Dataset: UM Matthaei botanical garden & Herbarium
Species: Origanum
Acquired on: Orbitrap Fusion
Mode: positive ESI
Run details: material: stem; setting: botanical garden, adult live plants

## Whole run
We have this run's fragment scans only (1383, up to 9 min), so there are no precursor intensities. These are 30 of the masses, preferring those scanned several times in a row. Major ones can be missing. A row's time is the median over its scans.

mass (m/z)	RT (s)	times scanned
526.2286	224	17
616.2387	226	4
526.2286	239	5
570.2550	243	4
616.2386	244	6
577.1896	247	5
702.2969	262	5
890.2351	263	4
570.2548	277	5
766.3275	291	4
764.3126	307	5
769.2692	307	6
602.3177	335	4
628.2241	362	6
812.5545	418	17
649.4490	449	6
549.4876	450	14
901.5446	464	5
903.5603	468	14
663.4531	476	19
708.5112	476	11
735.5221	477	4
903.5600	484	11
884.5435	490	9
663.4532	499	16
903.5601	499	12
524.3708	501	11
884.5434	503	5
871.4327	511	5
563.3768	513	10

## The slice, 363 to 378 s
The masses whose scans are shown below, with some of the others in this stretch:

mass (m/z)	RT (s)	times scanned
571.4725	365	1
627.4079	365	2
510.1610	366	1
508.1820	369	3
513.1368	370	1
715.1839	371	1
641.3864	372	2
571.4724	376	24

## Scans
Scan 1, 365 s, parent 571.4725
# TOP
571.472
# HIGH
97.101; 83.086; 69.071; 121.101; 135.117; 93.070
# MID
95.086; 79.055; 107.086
Best ion formula, uncertain: C37H63O4+.
Assigned peaks: 69.071: C5H9+ | 79.055: C6H7+ | 83.086: C6H11+ | 93.070: C7H9+ | 95.086: C7H11+ | 97.101: C7H13+ | 107.086: C8H11+ | 121.101: C9H13+ | 135.117: C10H15+ | 571.472: precursor

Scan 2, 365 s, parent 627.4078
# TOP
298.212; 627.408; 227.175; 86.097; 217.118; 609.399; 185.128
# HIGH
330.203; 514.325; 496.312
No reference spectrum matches. No confident formula. Losses from the precursor: H2O to 609.399. Small ions: 86.097 C5H12N+. Commonly read as 86.097 (leucine or isoleucine immonium), though other structures fit.

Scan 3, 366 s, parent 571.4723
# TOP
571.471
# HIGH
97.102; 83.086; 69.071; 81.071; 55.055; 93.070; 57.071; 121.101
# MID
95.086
Best ion formula, uncertain: C37H63O4+.
Assigned peaks: 55.055: C4H7+ | 57.071: C4H9+ | 69.071: C5H9+ | 81.071: C6H9+ | 83.086: C6H11+ | 93.070: C7H9+ | 95.086: C7H11+ | 97.102: C7H13+ | 121.101: C9H13+ | 571.471: precursor

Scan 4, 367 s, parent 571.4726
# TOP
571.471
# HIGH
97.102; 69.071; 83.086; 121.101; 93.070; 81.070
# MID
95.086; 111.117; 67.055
Best ion formula, uncertain: C37H63O4+.
Assigned peaks: 67.055: C5H7+ | 69.071: C5H9+ | 81.070: C6H9+ | 83.086: C6H11+ | 93.070: C7H9+ | 95.086: C7H11+ | 97.102: C7H13+ | 111.117: C8H15+ | 121.101: C9H13+ | 571.471: precursor

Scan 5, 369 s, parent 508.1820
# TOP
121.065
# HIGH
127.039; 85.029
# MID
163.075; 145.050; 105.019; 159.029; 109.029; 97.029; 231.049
Ion C24H30NO11+, likely [M+NH4]+ of C24H26O11; structure open.
Assigned peaks: 85.029: C4H5O2+ | 97.029: C5H5O2+ | 105.019: C3H5O4+ | 109.029: C6H5O2+ | 121.065: C8H9O+ | 127.039: C6H7O3+ | 145.050: C6H9O4+ | 159.029: C6H7O5+ | 163.075: C10H11O2+

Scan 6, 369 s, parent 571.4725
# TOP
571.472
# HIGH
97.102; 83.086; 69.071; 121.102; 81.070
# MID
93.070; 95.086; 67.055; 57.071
Best ion formula, uncertain: C37H63O4+.
Assigned peaks: 57.071: C4H9+ | 67.055: C5H7+ | 69.071: C5H9+ | 81.070: C6H9+ | 83.086: C6H11+ | 93.070: C7H9+ | 95.086: C7H11+ | 97.102: C7H13+ | 121.102: C9H13+ | 571.472: precursor

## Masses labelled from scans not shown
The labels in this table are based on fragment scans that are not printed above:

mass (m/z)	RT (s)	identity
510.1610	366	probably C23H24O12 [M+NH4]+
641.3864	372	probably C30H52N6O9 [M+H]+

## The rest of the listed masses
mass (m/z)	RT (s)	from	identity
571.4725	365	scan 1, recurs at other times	tentatively C37H63O4+ (perhaps background, or a peak's tail)
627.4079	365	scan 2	unlabelled
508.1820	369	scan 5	probably C24H26O11 [M+NH4]+
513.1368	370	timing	probably [M+Na]+ of the molecule that gives 508.1820 (C24H26O11)
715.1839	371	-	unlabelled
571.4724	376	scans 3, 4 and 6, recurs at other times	tentatively C37H63O4+ (perhaps background, or a peak's tail)

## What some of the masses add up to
- At 369 s, 2 masses probably come from one molecule, C24H26O11: 508.1820 [M+NH4]+ and 513.1368 [M+Na]+.